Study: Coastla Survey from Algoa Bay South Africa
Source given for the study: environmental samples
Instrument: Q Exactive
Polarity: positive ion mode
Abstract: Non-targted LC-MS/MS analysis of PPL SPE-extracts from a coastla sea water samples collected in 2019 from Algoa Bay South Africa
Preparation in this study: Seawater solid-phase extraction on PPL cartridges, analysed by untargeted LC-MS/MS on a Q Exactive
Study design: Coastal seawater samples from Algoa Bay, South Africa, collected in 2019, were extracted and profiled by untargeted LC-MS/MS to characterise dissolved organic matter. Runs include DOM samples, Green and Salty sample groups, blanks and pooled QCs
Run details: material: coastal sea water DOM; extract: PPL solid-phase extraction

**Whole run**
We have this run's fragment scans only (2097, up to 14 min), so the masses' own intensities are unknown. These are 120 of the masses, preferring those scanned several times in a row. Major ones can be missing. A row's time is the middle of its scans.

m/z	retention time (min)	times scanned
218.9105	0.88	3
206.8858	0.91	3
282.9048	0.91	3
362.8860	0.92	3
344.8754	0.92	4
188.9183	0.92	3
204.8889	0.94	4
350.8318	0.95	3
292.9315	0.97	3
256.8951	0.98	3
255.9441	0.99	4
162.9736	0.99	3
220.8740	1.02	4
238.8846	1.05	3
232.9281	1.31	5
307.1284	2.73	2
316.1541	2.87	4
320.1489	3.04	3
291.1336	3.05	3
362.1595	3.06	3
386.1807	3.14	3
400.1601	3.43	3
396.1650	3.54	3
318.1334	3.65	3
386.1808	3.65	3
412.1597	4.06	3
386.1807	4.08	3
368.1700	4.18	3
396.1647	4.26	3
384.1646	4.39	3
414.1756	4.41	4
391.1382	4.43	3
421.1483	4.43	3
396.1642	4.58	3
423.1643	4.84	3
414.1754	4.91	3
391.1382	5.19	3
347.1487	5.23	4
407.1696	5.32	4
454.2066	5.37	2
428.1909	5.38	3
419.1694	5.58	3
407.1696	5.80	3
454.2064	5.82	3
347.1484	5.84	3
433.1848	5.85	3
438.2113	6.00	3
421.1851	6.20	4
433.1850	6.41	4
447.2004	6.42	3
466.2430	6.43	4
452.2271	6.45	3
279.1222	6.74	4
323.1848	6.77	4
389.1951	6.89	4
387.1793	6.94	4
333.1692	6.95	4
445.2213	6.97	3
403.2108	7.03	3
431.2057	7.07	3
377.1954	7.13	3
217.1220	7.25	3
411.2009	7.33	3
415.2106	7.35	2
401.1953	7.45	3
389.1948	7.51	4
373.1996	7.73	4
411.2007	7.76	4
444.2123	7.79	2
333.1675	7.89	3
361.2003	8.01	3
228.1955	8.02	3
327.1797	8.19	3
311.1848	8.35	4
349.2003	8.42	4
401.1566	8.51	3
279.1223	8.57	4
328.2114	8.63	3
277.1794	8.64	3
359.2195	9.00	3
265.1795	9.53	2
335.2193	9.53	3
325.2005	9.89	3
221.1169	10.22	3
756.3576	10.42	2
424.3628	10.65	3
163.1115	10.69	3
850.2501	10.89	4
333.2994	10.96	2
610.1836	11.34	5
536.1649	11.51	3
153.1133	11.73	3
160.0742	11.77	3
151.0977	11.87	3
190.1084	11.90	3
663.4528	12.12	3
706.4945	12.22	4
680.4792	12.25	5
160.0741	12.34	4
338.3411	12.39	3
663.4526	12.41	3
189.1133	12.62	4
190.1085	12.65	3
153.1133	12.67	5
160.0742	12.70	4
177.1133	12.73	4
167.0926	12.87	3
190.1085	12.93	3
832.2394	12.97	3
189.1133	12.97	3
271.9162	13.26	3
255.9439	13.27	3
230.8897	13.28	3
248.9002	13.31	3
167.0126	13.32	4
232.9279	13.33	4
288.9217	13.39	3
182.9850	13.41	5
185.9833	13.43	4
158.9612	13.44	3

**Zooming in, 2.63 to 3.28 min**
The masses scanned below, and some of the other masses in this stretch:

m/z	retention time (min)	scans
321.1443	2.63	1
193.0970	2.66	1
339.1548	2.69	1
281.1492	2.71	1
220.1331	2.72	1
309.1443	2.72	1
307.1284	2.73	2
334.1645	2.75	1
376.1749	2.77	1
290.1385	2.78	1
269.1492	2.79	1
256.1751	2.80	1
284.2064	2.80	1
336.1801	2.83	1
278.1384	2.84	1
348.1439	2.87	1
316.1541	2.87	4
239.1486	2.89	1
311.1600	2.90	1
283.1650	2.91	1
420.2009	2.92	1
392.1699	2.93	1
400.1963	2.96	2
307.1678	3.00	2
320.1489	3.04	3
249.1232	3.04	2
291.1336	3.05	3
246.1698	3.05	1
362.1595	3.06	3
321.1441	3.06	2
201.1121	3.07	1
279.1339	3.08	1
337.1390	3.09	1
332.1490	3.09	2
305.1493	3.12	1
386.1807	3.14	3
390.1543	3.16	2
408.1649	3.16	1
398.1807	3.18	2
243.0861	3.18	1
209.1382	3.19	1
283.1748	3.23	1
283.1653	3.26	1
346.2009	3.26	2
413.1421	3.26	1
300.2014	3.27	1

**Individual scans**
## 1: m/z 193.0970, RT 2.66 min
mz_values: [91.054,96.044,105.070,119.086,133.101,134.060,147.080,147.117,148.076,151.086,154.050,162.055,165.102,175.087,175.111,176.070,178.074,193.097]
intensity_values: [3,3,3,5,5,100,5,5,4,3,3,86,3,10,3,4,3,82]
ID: Ion C10H13N2O2+, likely [M+H]+ of C10H12N2O2; structure open.
Peaks:
  119.086 = C9H11+ loss of CH2N2O2
  134.060 = C8H8NO+ loss of C2H5NO
  148.076 = C9H10NO+ loss of CH3NO
  162.055 = C9H8NO2+ loss of CH5N
  175.087 = C10H11N2O+ loss of H2O
  176.070 = C10H10NO2+ loss of NH3
  193.097 = precursor

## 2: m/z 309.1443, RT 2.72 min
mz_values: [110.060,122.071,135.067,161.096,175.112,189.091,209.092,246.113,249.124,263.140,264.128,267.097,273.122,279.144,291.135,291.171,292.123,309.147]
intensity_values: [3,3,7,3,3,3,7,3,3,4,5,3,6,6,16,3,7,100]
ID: The ion is C15H21N2O5+.
Peaks:
  110.060 = C6H8NO+ loss of C9H13NO4
  175.112 = C12H15O+ loss of C3H6N2O4
  189.091 = C12H13O2+ loss of C3H8N2O3
  209.092 = C10H13N2O3+ loss of C5H8O2
  246.113 = C14H16NO3+ loss of CH5NO2
  249.124 = C13H17N2O3+ loss of C2H4O2
  263.140 = C14H19N2O3+ loss of CH2O2
  291.135 = C15H19N2O4+ loss of H2O
  309.147 = precursor

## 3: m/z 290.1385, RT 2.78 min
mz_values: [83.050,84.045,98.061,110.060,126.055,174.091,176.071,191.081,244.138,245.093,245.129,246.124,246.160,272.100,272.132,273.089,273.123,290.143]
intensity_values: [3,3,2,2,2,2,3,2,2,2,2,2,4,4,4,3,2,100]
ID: Small ions: 126.055 C6H8NO2+, 110.060 C6H8NO+, 98.061 C5H8NO+, 84.045 C4H6NO+, 83.050 C5H7O+. Possible markers: 84.045 (glutamate or glutamine fragment).

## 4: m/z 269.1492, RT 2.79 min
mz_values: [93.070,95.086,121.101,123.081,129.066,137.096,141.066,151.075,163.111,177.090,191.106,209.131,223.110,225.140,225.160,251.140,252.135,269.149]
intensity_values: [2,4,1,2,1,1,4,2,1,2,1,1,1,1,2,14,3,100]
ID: Ion C13H21N2O4+, likely [M+H]+ of C13H20N2O4; structure open.
Peaks:
  93.070 = C7H9+ loss of C6H12N2O4
  95.086 = C7H11+ loss of C6H10N2O4
  121.101 = C9H13+ loss of C4H8N2O4
  123.081 = C8H11O+ loss of C5H10N2O3
  129.066 = C5H9N2O2+ loss of C8H12O2
  137.096 = C9H13O+ loss of C4H8N2O3
  141.066 = C6H9N2O2+ loss of C7H12O2
  151.075 = C9H11O2+ loss of C4H10N2O2
  177.090 = C11H13O2+ loss of C2H8N2O2
  191.106 = C12H15O2+ loss of CH6N2O2
  225.160 = C12H21N2O2+ loss of CO2
  251.140 = C13H19N2O3+ loss of H2O
  269.149 = precursor

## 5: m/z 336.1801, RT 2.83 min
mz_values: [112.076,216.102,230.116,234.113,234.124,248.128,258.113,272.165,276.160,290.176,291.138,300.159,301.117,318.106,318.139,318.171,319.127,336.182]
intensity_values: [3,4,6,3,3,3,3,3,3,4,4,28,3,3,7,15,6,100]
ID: Ion C18H26NO5+, likely [M+H]+ of C18H25NO5; structure open.
Peaks:
  112.076 = C6H10NO+
  216.102 = C13H14NO2+ loss of C5H12O3
  234.113 = C13H16NO3+ loss of C5H10O2
  248.128 = C14H18NO3+ loss of C4H8O2
  258.113 = C15H16NO3+
  272.165 = C17H22NO2+ loss of CH2O2 + H2O
  276.160 = C16H22NO3+ loss of C2H4O2
  290.176 = C17H24NO3+ loss of CH2O2
  300.159 = C18H22NO3+ loss of 2 H2O
  318.171 = C18H24NO4+ loss of H2O
  336.182 = precursor

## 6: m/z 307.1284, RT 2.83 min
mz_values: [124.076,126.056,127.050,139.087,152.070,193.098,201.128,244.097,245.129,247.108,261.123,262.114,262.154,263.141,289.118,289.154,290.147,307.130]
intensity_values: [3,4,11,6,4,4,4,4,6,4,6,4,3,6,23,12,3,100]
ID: Ion C15H19N2O5+, likely [M+H]+ of C15H18N2O5; structure open.
Peaks:
  124.076 = C7H10NO+ loss of C8H9NO4
  126.056 = C6H8NO2+ loss of C9H11NO3
  127.050 = C5H7N2O2+ loss of C10H12O3
  139.087 = C7H11N2O+ loss of C8H8O4
  152.070 = C8H10NO2+ loss of C7H9NO3
  193.098 = C10H13N2O2+ loss of C5H6O3
  201.128 = C14H17O+ loss of CH2N2O4
  244.097 = C14H14NO3+ loss of CH5NO2
  245.129 = C14H17N2O2+ loss of CH2O3
  247.108 = C13H15N2O3+ loss of C2H4O2
  289.118 = C15H17N2O4+ loss of H2O
  307.130 = precursor

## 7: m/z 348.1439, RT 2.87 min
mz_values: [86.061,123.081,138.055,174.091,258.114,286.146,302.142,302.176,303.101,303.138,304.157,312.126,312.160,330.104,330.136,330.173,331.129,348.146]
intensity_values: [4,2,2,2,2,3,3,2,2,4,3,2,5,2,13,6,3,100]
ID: Ion formula probably C18H22NO6+.

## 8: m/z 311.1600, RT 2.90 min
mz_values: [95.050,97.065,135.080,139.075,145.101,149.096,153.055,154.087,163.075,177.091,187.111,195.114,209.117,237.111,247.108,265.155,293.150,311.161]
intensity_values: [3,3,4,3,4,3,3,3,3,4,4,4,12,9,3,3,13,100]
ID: Ion C15H23N2O5+, likely [M+H]+ of C15H22N2O5; structure open.
Peaks:
  95.050 = C6H7O+
  97.065 = C6H9O+
  139.075 = C8H11O2+ loss of C7H12N2O3
  145.101 = C11H13+ loss of C4H10N2O5
  149.096 = C10H13O+ loss of C5H10N2O4
  153.055 = C8H9O3+ loss of C7H14N2O2
  154.087 = C8H12NO2+ loss of C7H11NO3
  163.075 = C10H11O2+ loss of C5H12N2O3
  177.091 = C11H13O2+ loss of C4H10N2O3
  187.111 = C13H15O+ loss of C2H8N2O4
  195.114 = C10H15N2O2+ loss of C5H8O3
  247.108 = C13H15N2O3+
  265.155 = C14H21N2O3+ loss of CH2O2
  293.150 = C15H21N2O4+ loss of H2O
  311.161 = precursor

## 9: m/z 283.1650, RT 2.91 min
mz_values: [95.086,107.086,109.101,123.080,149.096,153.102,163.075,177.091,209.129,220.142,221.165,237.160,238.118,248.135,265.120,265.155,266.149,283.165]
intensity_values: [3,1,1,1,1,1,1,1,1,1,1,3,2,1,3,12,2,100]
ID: Ion C14H23N2O4+, likely [M+H]+ of C14H22N2O4; structure open.
Peaks:
  95.086 = C7H11+ loss of C7H12N2O4
  107.086 = C8H11+ loss of C6H12N2O4
  109.101 = C8H13+ loss of C6H10N2O4
  123.080 = C8H11O+ loss of C6H12N2O3
  149.096 = C10H13O+ loss of C4H10N2O3
  153.102 = C8H13N2O+ loss of C6H10O3
  163.075 = C10H11O2+ loss of C4H12N2O2
  177.091 = C11H13O2+ loss of C3H10N2O2
  209.129 = C11H17N2O2+ loss of C3H6O2
  221.165 = C13H21N2O+ loss of CH2O3
  237.160 = C13H21N2O2+ loss of CH2O2
  265.155 = C14H21N2O3+ loss of H2O
  283.165 = precursor

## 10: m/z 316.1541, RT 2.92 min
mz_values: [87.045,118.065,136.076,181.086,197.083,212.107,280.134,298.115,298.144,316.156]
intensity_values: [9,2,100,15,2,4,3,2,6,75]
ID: The ion is C18H22NO4+.
Peaks:
  87.045 = C4H7O2+
  136.076 = C8H10NO+ loss of C10H12O3
  181.086 = C10H13O3+ loss of C8H9NO
  212.107 = C14H14NO+ loss of C4H8O3
  298.144 = C18H20NO3+ loss of H2O
  316.156 = precursor

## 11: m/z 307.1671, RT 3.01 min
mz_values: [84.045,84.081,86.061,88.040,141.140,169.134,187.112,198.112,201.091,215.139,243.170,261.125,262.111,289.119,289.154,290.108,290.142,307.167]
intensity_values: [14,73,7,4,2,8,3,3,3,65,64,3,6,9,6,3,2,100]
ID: Candidate ion formulas, none certain: C13H27N2O4S+ 0.79. The first would be C13H26N2O4S as [M+H]+. Under C13H27N2O4S+: fragments: 262.111 C11H20NO4S+, 243.170 C12H23N2O3+, 215.139 C10H19N2O3+, 169.134 C9H17N2O+, 88.040 C3H6NO2+, 86.061 C4H8NO+, 84.081 C5H10N+, 84.045 C4H6NO+.

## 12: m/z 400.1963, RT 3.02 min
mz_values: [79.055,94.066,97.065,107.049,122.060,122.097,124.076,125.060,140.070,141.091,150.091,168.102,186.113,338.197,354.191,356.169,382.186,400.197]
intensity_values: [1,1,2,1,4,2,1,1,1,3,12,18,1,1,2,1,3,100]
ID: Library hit: Onetine; C19H29NO8; [M+H]+; CC1CC(O)(C(C)O)C(=O)OC2CCN(C)CC=C(COC(=O)C1(C)O)C2=O.
Peaks:
  79.055 = C6H7+
  94.066 = C6H8N+
  97.065 = C6H9O+
  107.049 = C7H7O+
  122.060 = C7H8NO+
  122.097 = C8H12N+
  124.076 = C7H10NO+
  125.060 = C7H9O2+
  140.070 = C7H10NO2+
  141.091 = C8H13O2+
  150.091 = C9H12NO+
  168.102 = C9H14NO2+
  186.113 = C9H16NO3+
  338.197 = C18H28NO5+ loss of CH2O3
  354.191 = C18H28NO6+ loss of CH2O2
  382.186 = C19H28NO7+ loss of H2O
  400.197 = precursor

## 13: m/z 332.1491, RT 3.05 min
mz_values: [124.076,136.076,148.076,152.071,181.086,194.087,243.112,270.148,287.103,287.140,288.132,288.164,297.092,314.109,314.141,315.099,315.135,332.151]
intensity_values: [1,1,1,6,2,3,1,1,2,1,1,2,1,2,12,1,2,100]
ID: The ion is C18H22NO5+.

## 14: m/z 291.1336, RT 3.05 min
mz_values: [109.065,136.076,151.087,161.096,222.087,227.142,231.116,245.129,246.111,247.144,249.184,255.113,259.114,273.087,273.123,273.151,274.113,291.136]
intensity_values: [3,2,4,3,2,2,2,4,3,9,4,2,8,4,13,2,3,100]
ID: Ion C15H19N2O4+, likely [M+H]+ of C15H18N2O4; structure open.
Peaks:
  109.065 = C7H9O+ loss of C8H10N2O3
  136.076 = C8H10NO+ loss of C7H9NO3
  151.087 = C8H11N2O+ loss of C7H8O3
  245.129 = C14H17N2O2+ loss of CH2O2
  247.144 = C14H19N2O2+ loss of CO2
  255.113 = C15H15N2O2+ loss of 2 H2O
  273.123 = C15H17N2O3+ loss of H2O
  291.136 = precursor

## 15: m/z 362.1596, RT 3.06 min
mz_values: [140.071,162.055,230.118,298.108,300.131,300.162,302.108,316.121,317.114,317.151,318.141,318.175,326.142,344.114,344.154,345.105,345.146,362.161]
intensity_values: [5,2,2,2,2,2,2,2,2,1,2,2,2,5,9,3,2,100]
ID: Ion formula probably C19H24NO6+. A better scan would help confirm this.

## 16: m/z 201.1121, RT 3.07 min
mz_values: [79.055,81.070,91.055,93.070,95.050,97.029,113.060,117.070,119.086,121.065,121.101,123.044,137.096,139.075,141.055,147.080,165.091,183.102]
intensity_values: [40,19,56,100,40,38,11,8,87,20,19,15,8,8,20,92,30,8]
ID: Ion C10H17O4+, likely [M+H]+ of C10H16O4; structure open.
Peaks:
  79.055 = C6H7+ loss of C4H10O4
  81.070 = C6H9+ loss of C4H8O4
  91.055 = C7H7+
  93.070 = C7H9+ loss of C3H8O4
  95.050 = C6H7O+ loss of C4H10O3
  97.029 = C5H5O2+ loss of C5H12O2
  113.060 = C6H9O2+ loss of C4H8O2
  117.070 = C9H9+
  119.086 = C9H11+
  121.065 = C8H9O+
  121.101 = C9H13+ loss of CH4O4
  123.044 = C7H7O2+
  137.096 = C9H13O+ loss of CH2O2 + H2O
  139.075 = C8H11O2+ loss of C2H6O2
  141.055 = C7H9O3+ loss of C3H8O
  147.080 = C10H11O+ loss of 3 H2O
  165.091 = C10H13O2+ loss of 2 H2O
  183.102 = C10H15O3+ loss of H2O

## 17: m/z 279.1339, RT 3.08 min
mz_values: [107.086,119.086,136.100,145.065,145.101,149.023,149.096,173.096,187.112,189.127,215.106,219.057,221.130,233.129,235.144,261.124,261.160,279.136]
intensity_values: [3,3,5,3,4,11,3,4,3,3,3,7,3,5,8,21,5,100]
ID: Ion formula probably C14H19N2O4+.
Peaks:
  107.086 = C8H11+ loss of C6H8N2O4
  119.086 = C9H11+ loss of C5H8N2O4
  136.100 = C8H12N2+•
  145.065 = C10H9O+ loss of C4H10N2O3
  145.101 = C11H13+ loss of C3H6N2O4
  149.023 = C8H5O3+ loss of C6H14N2O
  149.096 = C10H13O+ loss of C4H6N2O3
  173.096 = C12H13O+ loss of C2H6N2O3
  187.112 = C13H15O+ loss of CH4N2O3
  189.127 = C13H17O+ loss of CH2N2O3
  233.129 = C13H17N2O2+ loss of CH2O2
  235.144 = C13H19N2O2+ loss of CO2
  261.124 = C14H17N2O3+ loss of H2O
  279.136 = precursor

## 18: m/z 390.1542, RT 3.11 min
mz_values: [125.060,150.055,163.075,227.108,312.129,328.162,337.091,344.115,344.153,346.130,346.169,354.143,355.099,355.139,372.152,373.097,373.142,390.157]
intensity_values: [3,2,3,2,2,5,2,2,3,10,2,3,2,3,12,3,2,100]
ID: Ion formula probably C20H24NO7+. A better scan would help confirm this.

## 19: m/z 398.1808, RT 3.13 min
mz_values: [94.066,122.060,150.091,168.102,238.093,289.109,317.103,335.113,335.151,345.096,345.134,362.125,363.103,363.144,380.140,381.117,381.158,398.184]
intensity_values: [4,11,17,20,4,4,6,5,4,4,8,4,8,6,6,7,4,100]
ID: Ion C19H28NO8+, likely [M+H]+ of C19H27NO8; structure open.
Peaks:
  94.066 = C6H8N+
  122.060 = C7H8NO+
  150.091 = C9H12NO+
  168.102 = C9H14NO2+
  238.093 = C8H16NO7+ loss of C11H12O
  317.103 = C17H17O6+
  335.113 = C17H19O7+
  345.134 = C19H21O6+ loss of 2 H2O + NH3
  363.144 = C19H23O7+ loss of H2O + NH3
  398.184 = precursor

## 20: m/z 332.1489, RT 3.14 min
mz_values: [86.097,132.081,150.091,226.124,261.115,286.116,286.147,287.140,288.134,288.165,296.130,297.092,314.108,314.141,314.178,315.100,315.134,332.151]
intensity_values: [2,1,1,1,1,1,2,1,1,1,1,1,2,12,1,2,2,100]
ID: Ion C18H22NO5+, likely [M+H]+ of C18H21NO5; structure open.

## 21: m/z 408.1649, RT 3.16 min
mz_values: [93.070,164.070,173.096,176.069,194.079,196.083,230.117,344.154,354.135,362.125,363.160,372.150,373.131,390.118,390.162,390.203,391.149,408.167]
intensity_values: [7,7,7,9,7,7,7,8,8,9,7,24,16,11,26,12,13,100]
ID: Ion formula probably C20H26NO8+. This ion alone may not settle the call.

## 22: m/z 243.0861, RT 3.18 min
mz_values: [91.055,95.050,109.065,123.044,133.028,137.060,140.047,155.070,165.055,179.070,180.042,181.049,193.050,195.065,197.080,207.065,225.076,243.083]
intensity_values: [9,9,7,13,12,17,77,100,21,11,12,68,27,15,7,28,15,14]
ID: Ion C11H15O6+, likely [M+H]+ of C11H14O6; structure open. Likely class: Organooxygen compounds.
Candidates for C11H14O6 [M+H]+, with the chance of each:
  2,3-dihydroxy-1-(4-hydroxy-3,5-dimethoxyphenyl)propan-1-one, COc1cc(C(=O)C(O)CO)cc(OC)c1O: 0.48
  methyl 2-hydroxy-2-(4-hydroxy-3,5-dimethoxyphenyl)acetate, COC(=O)C(O)c1cc(OC)c(O)c(OC)c1: 0.04
  other: 0.48
Peaks:
  91.055 = C7H7+ loss of C4H8O6
  95.050 = C6H7O+ loss of C5H8O5
  109.065 = C7H9O+ loss of C4H6O5
  123.044 = C7H7O2+ loss of C4H8O4
  133.028 = C8H5O2+
  137.060 = C8H9O2+ loss of C3H6O4
  140.047 = C7H8O3+•
  155.070 = C8H11O3+ loss of C3H4O3
  165.055 = C9H9O3+ loss of C2H6O3
  179.070 = C10H11O3+ loss of CH2O2 + H2O
  180.042 = C9H8O4+•
  181.049 = C9H9O4+ loss of C2H6O2
  193.050 = C10H9O4+
  195.065 = C10H11O4+ loss of CH4O2
  207.065 = C11H11O4+ loss of 2 H2O
  225.076 = C11H13O5+ loss of H2O

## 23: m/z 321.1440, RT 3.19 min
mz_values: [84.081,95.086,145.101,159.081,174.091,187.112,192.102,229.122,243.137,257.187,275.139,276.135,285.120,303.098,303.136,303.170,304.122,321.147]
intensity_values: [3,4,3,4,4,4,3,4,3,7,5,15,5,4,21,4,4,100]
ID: Ion formula probably C16H21N2O5+.
Peaks:
  84.081 = C5H10N+
  95.086 = C7H11+
  145.101 = C11H13+ loss of C5H8N2O5
  159.081 = C11H11O+ loss of C5H10N2O4
  174.091 = C11H12NO+ loss of C5H9NO4
  187.112 = C13H15O+ loss of C3H6N2O4
  192.102 = C11H14NO2+ loss of C5H7NO3
  229.122 = C15H17O2+ loss of CH4N2O3
  275.139 = C15H19N2O3+ loss of CH2O2
  321.147 = precursor

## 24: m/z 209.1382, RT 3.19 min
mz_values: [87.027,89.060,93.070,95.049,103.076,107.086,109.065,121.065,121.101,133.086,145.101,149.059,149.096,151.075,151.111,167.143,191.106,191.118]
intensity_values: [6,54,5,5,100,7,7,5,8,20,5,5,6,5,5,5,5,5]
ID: Candidate ion formulas, none certain: C9H21O5+ 0.71. The first would be C9H20O5 as [M+H]+. Under C9H21O5+: assigned ions: 121.065 C8H9O+, 109.065 C7H9O+, 107.086 C8H11+, 103.076 C5H11O2+, 95.049 C6H7O+, 93.070 C7H9+, 89.060 C4H9O2+.

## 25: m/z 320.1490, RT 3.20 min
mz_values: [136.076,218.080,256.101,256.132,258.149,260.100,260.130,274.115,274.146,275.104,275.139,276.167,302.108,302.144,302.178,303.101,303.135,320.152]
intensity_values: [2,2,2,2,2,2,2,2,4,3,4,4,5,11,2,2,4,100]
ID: Losses from the precursor: C2H4O2 to 260.130. Small ions: 136.076 C8H10NO+. Possible markers: 136.076 (tyrosine immonium).

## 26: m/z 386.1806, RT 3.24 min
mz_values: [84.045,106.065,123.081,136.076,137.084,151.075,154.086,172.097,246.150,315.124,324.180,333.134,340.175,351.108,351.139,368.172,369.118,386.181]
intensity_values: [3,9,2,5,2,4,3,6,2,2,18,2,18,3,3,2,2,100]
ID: The ion is C18H28NO8+.
Peaks:
  84.045 = C4H6NO+
  106.065 = C7H8N+
  123.081 = C8H11O+
  136.076 = C8H10NO+
  137.084 = C8H11NO+•
  151.075 = C9H11O2+
  154.086 = C8H12NO2+
  172.097 = C8H14NO3+
  246.150 = C15H20NO2+ loss of C3H8O6
  315.124 = C18H19O5+
  324.180 = C17H26NO5+ loss of CH2O3
  333.134 = C18H21O6+ loss of 2 H2O + NH3
  340.175 = C17H26NO6+ loss of CH2O2
  368.172 = C18H26NO7+ loss of H2O
  386.181 = precursor

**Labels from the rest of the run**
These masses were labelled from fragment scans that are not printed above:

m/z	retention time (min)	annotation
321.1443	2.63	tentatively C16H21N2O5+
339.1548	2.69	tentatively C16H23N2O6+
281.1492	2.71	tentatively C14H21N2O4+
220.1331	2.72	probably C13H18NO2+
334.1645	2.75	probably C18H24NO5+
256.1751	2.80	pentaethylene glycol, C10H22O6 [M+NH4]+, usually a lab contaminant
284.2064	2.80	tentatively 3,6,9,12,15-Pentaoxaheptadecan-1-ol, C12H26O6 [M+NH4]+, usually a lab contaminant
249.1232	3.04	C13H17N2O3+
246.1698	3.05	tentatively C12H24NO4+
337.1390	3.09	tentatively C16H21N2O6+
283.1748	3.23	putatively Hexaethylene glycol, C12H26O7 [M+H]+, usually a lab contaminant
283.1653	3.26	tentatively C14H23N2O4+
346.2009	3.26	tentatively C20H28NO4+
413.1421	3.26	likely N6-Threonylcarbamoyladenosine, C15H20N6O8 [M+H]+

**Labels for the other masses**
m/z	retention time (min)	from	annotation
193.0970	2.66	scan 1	probably C10H12N2O2 [M+H]+
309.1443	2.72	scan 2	C15H21N2O5+
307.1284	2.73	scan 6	probably C15H18N2O5 [M+H]+
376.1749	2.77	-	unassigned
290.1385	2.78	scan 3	unassigned
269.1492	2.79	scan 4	probably C13H20N2O4 [M+H]+
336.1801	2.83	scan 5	probably C18H25NO5 [M+H]+
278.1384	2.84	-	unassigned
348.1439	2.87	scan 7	tentatively C18H22NO6+
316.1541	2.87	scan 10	C18H22NO4+
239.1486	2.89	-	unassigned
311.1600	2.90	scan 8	probably C15H22N2O5 [M+H]+
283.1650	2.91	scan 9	probably C14H22N2O4 [M+H]+
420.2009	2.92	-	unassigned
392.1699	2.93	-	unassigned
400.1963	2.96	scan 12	putatively Onetine, C19H29NO8 [M+H]+
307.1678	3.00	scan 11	unassigned
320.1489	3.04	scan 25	unassigned
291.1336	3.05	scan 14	probably C15H18N2O4 [M+H]+
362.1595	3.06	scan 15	tentatively C19H24NO6+
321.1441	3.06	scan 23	tentatively C16H21N2O5+
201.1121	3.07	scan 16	probably C10H16O4 [M+H]+
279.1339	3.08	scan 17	tentatively C14H19N2O4+
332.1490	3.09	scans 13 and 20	probably C18H21NO5 [M+H]+
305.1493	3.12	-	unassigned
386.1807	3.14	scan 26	C18H28NO8+
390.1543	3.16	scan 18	tentatively C20H24NO7+
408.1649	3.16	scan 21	tentatively C20H26NO8+
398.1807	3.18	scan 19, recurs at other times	probably C19H27NO8 [M+H]+ (perhaps background, or a peak's tail)
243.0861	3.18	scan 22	probably C11H14O6 [M+H]+
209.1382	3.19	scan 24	unassigned
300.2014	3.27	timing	probably [M+NH4]+ of the molecule that gives 283.1748 (putatively Hexaethylene glycol), usually a lab contaminant

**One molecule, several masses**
- At 3.23 min, 2 masses probably come from one molecule, putatively Hexaethylene glycol (C12H26O7), usually a lab contaminant: 283.1748 [M+H]+ and 300.2014 [M+NH4]+.